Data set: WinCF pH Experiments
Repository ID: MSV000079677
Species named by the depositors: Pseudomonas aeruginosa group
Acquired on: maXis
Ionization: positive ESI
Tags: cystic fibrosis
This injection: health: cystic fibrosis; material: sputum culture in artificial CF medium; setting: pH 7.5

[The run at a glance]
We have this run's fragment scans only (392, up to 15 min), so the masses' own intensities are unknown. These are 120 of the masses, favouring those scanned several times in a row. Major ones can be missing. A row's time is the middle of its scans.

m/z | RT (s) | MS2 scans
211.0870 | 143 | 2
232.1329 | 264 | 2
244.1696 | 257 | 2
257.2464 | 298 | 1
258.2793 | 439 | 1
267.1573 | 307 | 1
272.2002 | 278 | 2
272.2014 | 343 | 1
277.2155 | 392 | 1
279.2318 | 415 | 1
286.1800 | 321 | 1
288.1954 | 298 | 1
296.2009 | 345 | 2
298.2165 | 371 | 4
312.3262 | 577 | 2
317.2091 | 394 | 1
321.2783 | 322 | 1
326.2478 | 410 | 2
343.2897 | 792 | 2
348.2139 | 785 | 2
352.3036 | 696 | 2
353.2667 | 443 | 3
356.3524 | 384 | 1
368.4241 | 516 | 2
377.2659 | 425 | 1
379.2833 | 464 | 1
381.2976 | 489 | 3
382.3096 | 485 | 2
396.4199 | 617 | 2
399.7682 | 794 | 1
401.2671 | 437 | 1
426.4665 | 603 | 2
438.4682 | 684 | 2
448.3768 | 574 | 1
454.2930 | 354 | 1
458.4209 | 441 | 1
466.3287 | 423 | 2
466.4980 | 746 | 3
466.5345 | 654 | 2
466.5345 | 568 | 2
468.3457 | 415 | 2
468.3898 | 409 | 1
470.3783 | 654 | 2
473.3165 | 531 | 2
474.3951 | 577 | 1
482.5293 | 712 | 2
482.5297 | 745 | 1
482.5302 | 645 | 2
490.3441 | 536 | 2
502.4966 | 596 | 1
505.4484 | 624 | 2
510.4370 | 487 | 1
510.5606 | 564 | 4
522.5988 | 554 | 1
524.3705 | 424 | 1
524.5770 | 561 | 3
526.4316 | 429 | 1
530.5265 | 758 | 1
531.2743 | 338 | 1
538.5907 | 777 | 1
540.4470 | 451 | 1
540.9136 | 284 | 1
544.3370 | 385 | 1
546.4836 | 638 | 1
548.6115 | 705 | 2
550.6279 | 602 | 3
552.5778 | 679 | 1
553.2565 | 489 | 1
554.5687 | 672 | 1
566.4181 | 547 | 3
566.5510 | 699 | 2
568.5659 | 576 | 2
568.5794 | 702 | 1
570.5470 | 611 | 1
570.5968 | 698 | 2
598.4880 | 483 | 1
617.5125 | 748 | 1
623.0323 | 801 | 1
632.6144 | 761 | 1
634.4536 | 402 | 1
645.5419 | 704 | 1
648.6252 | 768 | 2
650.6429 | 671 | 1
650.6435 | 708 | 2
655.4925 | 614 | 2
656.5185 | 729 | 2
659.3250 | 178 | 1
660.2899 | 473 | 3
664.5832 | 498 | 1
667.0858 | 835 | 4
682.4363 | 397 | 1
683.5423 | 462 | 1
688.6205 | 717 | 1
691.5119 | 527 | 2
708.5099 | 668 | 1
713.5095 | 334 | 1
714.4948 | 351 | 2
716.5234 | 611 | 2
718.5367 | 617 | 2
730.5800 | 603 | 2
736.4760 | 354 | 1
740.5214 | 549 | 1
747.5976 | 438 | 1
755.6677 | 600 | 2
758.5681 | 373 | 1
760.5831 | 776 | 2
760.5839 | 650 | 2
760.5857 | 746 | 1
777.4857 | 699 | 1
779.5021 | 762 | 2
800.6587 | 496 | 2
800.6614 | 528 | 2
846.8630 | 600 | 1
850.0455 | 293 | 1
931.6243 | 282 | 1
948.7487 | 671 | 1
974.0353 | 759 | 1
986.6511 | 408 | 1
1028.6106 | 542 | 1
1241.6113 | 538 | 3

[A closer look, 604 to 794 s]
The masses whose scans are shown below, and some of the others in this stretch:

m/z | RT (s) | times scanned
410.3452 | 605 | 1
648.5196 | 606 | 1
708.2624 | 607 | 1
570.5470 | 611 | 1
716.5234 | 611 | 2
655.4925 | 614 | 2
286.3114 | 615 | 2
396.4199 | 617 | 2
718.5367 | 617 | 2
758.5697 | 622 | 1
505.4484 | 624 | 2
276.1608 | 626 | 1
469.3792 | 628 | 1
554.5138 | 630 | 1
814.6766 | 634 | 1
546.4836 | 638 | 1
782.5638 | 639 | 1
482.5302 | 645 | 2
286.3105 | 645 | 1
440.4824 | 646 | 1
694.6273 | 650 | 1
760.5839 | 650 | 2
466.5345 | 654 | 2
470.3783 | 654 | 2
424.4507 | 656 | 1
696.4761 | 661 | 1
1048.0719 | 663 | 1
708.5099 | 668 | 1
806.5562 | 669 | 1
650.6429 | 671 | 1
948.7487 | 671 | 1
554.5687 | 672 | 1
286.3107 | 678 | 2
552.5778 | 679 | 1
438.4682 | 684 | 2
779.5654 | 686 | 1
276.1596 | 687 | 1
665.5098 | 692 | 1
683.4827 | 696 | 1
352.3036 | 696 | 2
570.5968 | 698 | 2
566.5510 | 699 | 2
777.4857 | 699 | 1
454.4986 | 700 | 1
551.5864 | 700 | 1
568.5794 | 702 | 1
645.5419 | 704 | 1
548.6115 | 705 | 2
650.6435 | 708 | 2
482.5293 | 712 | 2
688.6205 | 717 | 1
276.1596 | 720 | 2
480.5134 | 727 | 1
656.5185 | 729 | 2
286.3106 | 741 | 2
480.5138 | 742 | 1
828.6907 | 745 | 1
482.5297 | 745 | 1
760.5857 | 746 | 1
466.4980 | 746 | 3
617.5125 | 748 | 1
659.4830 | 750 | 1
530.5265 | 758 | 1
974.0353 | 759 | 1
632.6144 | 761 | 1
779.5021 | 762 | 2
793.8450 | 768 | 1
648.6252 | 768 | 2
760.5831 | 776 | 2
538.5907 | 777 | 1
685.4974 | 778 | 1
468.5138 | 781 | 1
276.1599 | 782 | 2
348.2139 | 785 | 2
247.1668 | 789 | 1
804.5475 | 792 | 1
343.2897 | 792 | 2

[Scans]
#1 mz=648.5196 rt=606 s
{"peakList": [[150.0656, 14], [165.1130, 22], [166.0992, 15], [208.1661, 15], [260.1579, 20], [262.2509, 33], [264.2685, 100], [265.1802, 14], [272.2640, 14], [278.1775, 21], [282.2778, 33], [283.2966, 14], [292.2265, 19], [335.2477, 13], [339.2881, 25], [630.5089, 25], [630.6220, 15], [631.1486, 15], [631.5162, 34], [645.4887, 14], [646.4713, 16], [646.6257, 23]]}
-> Tentative composition C39H70NO6+. Estimated probability 0.78.
Peak assignments: 165.1130: C7H17O4+; 166.0992: C10H14O2+•; 262.2509: C18H32N+; 264.2685: C18H34N+; 265.1802: C16H25O3+; 282.2778: C18H36NO+; 292.2265: C18H30NO2+; 339.2881: C21H39O3+; 630.5089: C39H68NO5+ loss of H2O; 631.5162: C39H69NO5+•

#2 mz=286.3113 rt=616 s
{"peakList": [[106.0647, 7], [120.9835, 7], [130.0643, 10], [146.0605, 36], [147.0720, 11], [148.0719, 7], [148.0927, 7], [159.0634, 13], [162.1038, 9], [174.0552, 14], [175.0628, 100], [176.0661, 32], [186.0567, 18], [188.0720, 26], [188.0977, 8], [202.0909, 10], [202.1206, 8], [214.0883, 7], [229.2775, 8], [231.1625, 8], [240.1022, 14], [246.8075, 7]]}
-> Unassigned.

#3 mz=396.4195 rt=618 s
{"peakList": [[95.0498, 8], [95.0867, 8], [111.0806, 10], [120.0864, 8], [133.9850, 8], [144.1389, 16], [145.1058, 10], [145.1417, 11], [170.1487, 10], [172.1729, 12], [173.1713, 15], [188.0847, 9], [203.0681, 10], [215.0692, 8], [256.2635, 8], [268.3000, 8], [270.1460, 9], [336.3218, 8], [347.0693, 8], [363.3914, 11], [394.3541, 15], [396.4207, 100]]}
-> Tentative composition C26H54NO+. This scan alone may not settle the call.

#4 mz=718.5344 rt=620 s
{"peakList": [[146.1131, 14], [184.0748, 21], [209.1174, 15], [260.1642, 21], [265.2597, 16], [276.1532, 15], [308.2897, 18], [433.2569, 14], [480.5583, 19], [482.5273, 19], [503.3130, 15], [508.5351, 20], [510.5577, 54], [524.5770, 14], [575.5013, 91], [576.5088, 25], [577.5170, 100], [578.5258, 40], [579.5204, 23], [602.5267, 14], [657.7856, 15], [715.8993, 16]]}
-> Tentative composition C39H77NO8P+. Estimated probability 0.57.
Peak assignments: 184.0748: C12H10NO+; 209.1174: C12H17O3+; 260.1642: C16H22NO2+; 482.5273: C32H68NO+; 503.3130: C26H48O7P+; 510.5577: C34H72NO+; 524.5770: C35H74NO+; 575.5013: C37H67O4+; 576.5088: C33H71NO4P+; 577.5170: C37H69O4+; 578.5258: C33H73NO4P+; 602.5267: C35H73NO4P+

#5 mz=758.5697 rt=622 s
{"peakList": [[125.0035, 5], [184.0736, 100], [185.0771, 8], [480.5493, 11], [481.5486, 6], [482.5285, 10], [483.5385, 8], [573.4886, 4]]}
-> Likely the lipid PC 34:2 (C42H80NO8P, [M+H]+). Estimated probability 0.74.
Peak assignments: 184.0736: C5H15NO4P+; 480.5493: C33H70N+; 482.5285: C32H68NO+; 573.4886: C37H65O4+

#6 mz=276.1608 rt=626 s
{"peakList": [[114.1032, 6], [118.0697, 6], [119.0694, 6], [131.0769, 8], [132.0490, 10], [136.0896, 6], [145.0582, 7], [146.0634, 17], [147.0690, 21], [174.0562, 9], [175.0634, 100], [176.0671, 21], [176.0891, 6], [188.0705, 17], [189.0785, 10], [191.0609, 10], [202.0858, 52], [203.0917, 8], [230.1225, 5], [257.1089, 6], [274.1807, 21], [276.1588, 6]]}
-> Tentative composition C16H22NO3+. Estimated probability 0.57.
Peak assignments: 119.0694: C5H11O3+; 175.0634: C10H9NO2+•; 188.0705: C11H10NO2+ loss of C5H12O; 189.0785: C11H11NO2+•; 202.0858: C12H12NO2+ loss of C4H10O; 276.1588: C16H22NO3+ (precursor)
Ranked candidates for C16H21NO3 [M+H]+: 3-hydroxy-2-(7-hydroxyheptyl)-1H-quinolin-4-one, OCCCCCCCc1nc2ccccc2c(O)c1O (in silico) (10%); not listed (90%)

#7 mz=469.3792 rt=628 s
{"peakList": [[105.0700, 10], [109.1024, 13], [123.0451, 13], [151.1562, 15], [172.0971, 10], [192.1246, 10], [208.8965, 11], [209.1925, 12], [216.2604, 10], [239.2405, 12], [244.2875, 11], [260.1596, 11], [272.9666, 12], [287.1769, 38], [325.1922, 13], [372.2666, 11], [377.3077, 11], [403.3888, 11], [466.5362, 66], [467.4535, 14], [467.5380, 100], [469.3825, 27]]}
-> Low-mass fragments fit 172.0971 C8H14NO3+, 105.0700 C8H9+.

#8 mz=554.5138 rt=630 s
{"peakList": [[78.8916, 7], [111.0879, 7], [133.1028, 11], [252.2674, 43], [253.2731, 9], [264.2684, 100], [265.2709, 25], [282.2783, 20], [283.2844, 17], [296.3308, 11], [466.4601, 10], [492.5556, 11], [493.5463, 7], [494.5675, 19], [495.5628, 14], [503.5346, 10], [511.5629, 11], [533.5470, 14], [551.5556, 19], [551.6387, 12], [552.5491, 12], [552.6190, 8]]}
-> Likely the lipid Cer 34:1;O3 (C34H67NO4, [M+H]+).

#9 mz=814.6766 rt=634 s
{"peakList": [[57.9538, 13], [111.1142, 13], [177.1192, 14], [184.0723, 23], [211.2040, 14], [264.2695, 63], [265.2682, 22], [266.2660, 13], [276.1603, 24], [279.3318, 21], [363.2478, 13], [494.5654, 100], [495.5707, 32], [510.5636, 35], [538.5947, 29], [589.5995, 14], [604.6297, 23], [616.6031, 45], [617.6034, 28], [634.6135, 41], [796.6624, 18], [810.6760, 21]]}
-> Likely the lipid HexCer 41:1;O3 (C47H91NO9, [M+H]+). Estimated probability 0.74.
Peak assignments: 211.2040: C14H27O+; 264.2695: C18H34N+; 276.1603: C16H22NO3+; 494.5654: C34H72N+; 510.5636: C34H72NO+; 538.5947: C36H76NO+; 616.6031: C41H78NO2+; 617.6034: C45H77+; 634.6135: C41H80NO3+; 796.6624: C47H90NO8+ loss of H2O

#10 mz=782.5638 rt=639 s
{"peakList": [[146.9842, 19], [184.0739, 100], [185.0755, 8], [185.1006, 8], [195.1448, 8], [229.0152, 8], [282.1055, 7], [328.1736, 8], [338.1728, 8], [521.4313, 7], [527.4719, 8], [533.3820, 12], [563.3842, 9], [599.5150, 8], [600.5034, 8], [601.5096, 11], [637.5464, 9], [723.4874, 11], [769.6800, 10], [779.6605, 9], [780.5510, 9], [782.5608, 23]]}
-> Tentative composition C42H82NNaO8P+. Estimated probability 0.57. Class: Glycerophospholipids.
Peak assignments: 146.9842: C4H4O4P+; 521.4313: C29H62O5P+; 563.3842: C31H57NaO5P+; 782.5608: C42H82NNaO8P+ (precursor)

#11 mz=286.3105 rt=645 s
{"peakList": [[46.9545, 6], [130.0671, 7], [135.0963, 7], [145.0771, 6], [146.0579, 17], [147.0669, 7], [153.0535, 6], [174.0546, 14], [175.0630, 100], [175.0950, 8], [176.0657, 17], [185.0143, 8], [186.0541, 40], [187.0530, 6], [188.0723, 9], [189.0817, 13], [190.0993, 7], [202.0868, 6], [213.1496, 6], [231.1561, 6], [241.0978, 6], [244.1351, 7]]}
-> Tentative composition C18H40NO+. Much of the strong signal is not assigned to this ion.

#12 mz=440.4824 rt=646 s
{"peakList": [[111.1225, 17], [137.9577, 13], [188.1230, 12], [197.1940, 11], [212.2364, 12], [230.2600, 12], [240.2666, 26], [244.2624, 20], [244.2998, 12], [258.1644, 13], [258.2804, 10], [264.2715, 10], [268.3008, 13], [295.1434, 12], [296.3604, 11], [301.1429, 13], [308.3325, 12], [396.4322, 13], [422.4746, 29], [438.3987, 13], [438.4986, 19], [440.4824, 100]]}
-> Tentative composition C29H62NO+.

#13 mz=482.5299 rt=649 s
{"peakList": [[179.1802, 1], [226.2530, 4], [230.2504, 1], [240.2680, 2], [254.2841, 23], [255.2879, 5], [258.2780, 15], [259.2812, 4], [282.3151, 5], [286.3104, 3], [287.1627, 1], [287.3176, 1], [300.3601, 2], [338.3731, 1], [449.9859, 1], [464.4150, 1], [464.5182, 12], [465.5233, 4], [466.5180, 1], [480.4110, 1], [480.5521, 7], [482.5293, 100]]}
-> C32H68NO+; most likely C32H67NO as [M+H]+. No structure assigned. Estimated probability 0.83.
Peak assignments: 179.1802: C13H23+; 226.2530: C15H32N+; 240.2680: C16H34N+; 254.2841: C17H36N+; 258.2780: C16H36NO+; 282.3151: C19H40N+; 286.3104: C18H40NO+; 464.5182: C32H66N+ loss of H2O; 482.5293: C32H68NO+ (precursor)
Ranked candidates for C32H67NO [M+H]+: N-hexadecylhexadecan-1-amine oxide, CCCCCCCCCCCCCCCC[NH+]([O-])CCCCCCCCCCCCCCCC (26%); CCCCCCCCCCCCCCCCCC[NH+]([O-])CCCCCCCCCCCCCC (in silico) (5%); not listed (69%)

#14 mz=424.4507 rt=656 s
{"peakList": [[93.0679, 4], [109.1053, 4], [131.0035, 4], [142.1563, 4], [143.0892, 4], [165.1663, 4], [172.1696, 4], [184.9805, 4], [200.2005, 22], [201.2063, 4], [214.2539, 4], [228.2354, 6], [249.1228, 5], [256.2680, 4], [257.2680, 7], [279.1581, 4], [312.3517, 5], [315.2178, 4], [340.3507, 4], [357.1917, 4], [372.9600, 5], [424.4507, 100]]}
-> Tentative composition C28H58NO+.

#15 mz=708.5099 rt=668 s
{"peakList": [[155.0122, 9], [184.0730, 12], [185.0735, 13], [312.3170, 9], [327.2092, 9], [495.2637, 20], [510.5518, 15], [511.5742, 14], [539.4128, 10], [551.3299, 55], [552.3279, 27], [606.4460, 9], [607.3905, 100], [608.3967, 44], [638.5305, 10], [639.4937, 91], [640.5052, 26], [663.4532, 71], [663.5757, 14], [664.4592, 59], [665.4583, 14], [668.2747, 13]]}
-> Neutral losses: C2H7N to 663.4532.

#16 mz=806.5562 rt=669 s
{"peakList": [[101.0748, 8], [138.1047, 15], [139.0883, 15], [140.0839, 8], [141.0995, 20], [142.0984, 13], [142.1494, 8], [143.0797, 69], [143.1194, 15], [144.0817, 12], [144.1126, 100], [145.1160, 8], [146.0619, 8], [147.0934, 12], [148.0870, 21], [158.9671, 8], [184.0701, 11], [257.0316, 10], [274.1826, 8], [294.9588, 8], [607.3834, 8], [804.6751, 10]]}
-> Low-mass fragments fit 144.1126 C6H14N3O+.

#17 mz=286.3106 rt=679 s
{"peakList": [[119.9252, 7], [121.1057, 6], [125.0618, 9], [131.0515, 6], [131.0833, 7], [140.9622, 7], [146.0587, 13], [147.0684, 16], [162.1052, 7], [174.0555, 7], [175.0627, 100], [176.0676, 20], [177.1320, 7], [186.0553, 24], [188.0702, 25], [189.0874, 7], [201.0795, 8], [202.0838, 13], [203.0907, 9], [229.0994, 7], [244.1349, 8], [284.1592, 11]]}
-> Tentative composition C18H40NO+. Much of the strong signal is not assigned to this ion.

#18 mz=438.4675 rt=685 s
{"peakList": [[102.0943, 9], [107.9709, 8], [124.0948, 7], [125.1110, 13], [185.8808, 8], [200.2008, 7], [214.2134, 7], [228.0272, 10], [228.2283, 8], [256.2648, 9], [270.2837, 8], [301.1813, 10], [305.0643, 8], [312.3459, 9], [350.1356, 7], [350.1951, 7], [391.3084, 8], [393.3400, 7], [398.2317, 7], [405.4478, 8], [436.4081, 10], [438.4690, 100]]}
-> Tentative composition C29H60NO+. This scan alone may not settle the call.

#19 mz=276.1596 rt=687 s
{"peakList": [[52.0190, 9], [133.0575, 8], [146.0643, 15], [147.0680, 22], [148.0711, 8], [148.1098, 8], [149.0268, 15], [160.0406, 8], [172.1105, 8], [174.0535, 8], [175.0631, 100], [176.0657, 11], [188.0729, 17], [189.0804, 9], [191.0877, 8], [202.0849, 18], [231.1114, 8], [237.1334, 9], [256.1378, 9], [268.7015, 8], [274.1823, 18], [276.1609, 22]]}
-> C16H22NO3+; most likely C16H21NO3 as [M+H]+. No structure assigned. Estimated probability 0.89.
Peak assignments: 52.0190: C3H2N+; 147.0680: C9H9NO+•; 175.0631: C10H9NO2+•; 202.0849: C12H12NO2+ loss of C4H10O; 276.1609: C16H22NO3+ (precursor)
Ranked candidates for C16H21NO3 [M+H]+: 3-hydroxy-2-(7-hydroxyheptyl)-1H-quinolin-4-one, OCCCCCCCc1nc2ccccc2c(O)c1O (in silico) (10%); not listed (90%)

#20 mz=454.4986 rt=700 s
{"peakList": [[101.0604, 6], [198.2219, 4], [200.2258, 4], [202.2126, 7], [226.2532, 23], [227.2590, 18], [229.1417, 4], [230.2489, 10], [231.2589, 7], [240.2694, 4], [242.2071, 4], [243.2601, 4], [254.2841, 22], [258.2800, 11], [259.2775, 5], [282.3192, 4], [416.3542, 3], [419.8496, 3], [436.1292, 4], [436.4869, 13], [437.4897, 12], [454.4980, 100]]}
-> The ion is C30H64NO+.

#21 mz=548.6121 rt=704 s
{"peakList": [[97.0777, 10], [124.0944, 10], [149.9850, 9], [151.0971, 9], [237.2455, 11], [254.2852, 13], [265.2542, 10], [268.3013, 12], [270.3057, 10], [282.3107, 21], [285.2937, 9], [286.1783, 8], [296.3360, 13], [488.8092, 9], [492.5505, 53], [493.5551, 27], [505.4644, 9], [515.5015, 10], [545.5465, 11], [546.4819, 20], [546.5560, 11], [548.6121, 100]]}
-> Tentative composition C38H78N+.

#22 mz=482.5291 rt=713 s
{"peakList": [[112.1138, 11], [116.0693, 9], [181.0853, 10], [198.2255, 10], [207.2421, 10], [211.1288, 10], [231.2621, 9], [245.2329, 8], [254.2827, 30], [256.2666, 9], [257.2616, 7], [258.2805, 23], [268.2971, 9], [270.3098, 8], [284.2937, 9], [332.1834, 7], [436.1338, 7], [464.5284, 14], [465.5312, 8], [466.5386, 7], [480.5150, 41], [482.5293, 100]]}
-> Formula candidates: C32H68NO+, score 0.19.

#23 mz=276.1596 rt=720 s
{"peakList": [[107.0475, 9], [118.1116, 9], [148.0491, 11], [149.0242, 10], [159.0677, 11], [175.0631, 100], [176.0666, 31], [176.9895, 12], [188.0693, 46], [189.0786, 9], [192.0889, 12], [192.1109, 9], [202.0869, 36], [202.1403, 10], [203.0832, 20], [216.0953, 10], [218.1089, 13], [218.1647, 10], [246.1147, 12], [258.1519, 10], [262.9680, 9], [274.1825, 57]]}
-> C16H22NO3+; most likely C16H21NO3 as [M+H]+. No structure assigned. Estimated probability 0.77.
Peak assignments: 149.0242: C8H5O3+; 159.0677: C10H9NO+•; 175.0631: C10H9NO2+•; 188.0693: C11H10NO2+ loss of C5H12O; 202.0869: C12H12NO2+ loss of C4H10O

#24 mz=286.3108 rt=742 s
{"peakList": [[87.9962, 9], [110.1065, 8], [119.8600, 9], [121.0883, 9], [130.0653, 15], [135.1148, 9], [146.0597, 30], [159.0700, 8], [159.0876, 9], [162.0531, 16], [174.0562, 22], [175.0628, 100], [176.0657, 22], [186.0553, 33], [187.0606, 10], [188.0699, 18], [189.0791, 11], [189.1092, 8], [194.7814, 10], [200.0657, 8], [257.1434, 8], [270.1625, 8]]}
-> Tentative composition C18H40NO+. Possibly formed in the source. Much of the strong signal is not assigned to this ion.

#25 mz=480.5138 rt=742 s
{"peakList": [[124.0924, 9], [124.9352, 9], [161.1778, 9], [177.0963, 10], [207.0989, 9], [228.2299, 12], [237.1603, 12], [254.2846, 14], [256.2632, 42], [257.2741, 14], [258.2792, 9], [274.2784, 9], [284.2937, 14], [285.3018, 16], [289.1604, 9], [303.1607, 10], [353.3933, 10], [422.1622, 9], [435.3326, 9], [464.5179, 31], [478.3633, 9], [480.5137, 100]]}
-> Tentative composition C32H66NO+.

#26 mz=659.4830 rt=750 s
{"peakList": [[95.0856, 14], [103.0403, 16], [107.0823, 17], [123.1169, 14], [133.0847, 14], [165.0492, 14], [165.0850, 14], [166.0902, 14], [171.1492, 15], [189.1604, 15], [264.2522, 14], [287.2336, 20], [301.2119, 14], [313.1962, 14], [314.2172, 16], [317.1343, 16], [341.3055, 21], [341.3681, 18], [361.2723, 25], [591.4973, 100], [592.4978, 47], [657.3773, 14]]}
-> Low-mass fragments fit 123.1169 C9H15+, 95.0856 C7H11+.

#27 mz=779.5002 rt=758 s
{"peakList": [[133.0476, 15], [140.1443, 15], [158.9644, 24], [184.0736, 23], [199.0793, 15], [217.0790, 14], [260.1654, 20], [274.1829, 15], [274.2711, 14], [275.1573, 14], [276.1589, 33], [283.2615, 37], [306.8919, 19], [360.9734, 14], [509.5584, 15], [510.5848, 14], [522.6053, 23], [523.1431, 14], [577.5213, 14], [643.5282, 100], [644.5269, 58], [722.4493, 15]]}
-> Tentative composition C42H77KO8P+. This ion alone may not settle the call.

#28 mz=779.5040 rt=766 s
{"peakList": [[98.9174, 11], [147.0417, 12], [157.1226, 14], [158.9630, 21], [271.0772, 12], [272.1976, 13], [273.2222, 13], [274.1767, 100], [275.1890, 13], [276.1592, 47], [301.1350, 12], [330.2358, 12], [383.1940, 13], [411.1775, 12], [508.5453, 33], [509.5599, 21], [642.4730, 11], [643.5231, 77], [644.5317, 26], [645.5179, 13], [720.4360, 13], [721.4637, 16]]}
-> Tentative composition C42H77KO8P+. This ion alone may not settle the call. Estimated probability 0.73.
Peak assignments: 157.1226: C9H17O2+; 273.2222: C19H29O+; 330.2358: C25H30+•; 643.5231: C41H72O3P+; 644.5317: C41H73O3P+•

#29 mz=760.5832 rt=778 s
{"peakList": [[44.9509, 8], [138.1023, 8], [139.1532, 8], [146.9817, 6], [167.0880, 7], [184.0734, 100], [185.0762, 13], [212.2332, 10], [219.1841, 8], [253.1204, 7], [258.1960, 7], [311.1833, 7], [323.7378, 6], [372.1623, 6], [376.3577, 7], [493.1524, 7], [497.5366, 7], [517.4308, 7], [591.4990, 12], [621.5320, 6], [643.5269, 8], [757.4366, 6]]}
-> Likely the lipid PC 34:1 (C42H82NO8P, [M+H]+). Estimated probability 0.74.
Peak assignments: 184.0734: C5H15NO4P+; 311.1833: C17H27O5+; 376.3577: C25H46NO+; 591.4990: C37H67O5+; 643.5269: C41H71O5+

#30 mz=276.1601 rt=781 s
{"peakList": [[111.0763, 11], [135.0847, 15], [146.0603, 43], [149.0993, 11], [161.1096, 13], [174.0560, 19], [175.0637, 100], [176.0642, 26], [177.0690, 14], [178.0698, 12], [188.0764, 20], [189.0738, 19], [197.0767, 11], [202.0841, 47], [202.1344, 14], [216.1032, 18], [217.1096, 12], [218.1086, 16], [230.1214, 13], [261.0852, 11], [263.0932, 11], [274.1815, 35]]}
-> C16H22NO3+; most likely C16H21NO3 as [M+H]+. No structure assigned. Much of the strong signal is not assigned to this ion.

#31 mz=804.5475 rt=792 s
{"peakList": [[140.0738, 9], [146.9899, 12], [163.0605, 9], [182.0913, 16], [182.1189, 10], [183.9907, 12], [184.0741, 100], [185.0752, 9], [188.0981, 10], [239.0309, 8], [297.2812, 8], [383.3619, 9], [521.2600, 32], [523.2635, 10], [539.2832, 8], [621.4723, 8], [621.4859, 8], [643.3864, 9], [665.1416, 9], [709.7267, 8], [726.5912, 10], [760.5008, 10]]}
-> Tentative composition C44H80NNaO8P+. This ion alone may not settle the call. Estimated probability 0.69.
Peak assignments: 163.0605: C6H11O5+; 183.9907: C7H5O4P+•; 521.2600: C26H43NaO7P+

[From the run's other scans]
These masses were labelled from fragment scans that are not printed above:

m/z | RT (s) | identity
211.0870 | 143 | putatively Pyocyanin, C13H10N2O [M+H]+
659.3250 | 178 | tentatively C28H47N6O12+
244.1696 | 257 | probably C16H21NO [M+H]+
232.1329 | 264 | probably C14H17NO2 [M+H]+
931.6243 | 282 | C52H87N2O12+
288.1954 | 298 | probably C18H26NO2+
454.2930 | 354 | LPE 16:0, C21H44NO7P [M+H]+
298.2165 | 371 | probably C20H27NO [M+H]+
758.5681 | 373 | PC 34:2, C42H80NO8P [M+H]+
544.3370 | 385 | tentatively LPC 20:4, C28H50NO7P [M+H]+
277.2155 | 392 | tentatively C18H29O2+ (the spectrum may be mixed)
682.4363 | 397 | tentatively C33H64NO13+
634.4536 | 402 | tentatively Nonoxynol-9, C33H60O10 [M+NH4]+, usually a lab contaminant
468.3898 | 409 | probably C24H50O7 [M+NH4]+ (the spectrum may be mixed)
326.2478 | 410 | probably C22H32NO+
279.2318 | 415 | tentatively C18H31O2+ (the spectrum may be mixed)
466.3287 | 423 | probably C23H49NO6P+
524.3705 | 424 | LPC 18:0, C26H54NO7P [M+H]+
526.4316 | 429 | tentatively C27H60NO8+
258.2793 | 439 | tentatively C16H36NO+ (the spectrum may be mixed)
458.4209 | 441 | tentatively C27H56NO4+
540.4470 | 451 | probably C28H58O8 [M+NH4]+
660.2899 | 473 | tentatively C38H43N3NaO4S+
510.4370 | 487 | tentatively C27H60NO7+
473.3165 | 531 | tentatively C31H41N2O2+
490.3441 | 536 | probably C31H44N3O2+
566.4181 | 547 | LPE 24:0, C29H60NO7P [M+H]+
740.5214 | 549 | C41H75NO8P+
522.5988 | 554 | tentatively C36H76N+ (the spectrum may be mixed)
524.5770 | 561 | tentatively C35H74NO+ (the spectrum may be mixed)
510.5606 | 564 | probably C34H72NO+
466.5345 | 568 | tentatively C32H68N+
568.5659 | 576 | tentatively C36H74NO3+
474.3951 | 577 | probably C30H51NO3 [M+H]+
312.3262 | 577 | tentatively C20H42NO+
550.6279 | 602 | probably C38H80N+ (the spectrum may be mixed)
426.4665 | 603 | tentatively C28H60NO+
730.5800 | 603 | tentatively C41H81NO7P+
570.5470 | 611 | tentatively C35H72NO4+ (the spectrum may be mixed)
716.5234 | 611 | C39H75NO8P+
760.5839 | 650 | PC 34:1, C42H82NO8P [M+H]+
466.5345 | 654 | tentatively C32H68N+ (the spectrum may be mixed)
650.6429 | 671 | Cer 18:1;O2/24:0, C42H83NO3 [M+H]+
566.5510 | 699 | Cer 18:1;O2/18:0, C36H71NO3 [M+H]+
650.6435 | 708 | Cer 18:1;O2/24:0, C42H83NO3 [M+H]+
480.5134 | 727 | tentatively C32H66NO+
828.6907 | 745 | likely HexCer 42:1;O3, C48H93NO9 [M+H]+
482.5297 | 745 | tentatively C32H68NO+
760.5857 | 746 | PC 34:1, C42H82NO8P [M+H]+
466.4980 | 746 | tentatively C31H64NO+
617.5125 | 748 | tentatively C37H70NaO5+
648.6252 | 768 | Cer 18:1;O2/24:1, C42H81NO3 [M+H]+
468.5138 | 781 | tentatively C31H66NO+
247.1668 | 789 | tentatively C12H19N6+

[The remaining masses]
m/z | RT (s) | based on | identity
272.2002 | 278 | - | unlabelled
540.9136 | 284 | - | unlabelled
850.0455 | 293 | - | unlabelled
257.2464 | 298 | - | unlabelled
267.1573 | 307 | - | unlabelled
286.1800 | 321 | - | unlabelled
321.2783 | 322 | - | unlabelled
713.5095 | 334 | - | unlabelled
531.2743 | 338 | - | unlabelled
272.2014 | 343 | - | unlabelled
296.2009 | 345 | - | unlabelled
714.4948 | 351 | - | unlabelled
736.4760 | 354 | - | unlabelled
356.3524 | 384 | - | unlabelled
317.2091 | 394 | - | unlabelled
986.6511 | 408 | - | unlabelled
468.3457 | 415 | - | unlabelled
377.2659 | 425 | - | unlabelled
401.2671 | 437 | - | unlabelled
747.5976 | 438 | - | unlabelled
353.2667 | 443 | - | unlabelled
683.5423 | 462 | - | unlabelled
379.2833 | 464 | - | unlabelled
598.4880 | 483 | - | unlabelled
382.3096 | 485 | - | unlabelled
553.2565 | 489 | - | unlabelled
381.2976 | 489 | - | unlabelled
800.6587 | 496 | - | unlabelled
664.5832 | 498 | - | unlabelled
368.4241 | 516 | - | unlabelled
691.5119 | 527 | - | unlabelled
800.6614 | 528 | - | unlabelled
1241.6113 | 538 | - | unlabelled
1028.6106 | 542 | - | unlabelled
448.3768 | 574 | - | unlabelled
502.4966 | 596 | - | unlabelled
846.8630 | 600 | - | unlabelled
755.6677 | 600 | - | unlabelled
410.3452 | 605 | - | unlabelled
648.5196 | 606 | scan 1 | tentatively C39H70NO6+
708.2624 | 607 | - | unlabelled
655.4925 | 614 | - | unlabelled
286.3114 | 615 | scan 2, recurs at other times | unlabelled (perhaps background, or a peak's tail)
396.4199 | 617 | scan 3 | tentatively C26H54NO+
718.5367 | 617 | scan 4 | tentatively C39H77NO8P+
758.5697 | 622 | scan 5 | likely PC 34:2, C42H80NO8P [M+H]+
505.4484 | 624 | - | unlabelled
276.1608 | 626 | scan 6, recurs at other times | tentatively C16H22NO3+ (perhaps background, or a peak's tail)
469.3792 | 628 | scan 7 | unlabelled
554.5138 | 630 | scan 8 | likely Cer 34:1;O3, C34H67NO4 [M+H]+
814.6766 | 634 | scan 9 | likely HexCer 41:1;O3, C47H91NO9 [M+H]+
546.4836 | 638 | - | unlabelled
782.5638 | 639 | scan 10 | tentatively C42H82NNaO8P+
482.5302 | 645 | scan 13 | probably C32H67NO [M+H]+
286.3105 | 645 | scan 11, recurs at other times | tentatively C18H40NO+ (the spectrum may be mixed) (perhaps background, or a peak's tail)
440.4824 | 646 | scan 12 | tentatively C29H62NO+
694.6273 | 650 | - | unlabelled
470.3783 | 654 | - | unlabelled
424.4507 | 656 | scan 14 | tentatively C28H58NO+
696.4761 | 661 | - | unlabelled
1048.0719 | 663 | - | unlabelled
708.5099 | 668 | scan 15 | unlabelled
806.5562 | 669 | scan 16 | unlabelled
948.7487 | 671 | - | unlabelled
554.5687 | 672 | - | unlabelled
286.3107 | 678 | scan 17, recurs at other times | tentatively C18H40NO+ (the spectrum may be mixed) (perhaps background, or a peak's tail)
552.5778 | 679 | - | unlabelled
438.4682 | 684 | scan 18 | tentatively C29H60NO+
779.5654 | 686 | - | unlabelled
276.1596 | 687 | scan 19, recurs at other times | probably C16H21NO3 [M+H]+ (perhaps background, or a peak's tail)
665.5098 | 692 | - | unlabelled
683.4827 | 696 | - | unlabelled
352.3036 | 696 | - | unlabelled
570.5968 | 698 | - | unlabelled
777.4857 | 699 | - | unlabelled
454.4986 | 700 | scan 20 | probably C30H64NO+
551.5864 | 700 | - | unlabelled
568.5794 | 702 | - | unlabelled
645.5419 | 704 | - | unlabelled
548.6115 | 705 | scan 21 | tentatively C38H78N+
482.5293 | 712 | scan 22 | unlabelled
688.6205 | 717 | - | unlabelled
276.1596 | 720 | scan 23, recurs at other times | probably C16H21NO3 [M+H]+ (perhaps background, or a peak's tail)
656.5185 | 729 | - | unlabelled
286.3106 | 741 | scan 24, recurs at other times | tentatively C18H40NO+ (the spectrum may be mixed) (perhaps background, or a peak's tail)
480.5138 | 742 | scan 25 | tentatively C32H66NO+
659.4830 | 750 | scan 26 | unlabelled
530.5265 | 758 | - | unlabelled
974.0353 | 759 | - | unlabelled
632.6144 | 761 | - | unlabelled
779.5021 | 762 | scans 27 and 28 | tentatively C42H77KO8P+
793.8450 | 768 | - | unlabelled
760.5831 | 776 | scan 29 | likely PC 34:1, C42H82NO8P [M+H]+
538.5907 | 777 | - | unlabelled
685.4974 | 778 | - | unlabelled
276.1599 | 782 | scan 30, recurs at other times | probably C16H21NO3 [M+H]+ (the spectrum may be mixed) (perhaps background, or a peak's tail)
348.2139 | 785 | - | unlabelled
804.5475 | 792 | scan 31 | tentatively C44H80NNaO8P+
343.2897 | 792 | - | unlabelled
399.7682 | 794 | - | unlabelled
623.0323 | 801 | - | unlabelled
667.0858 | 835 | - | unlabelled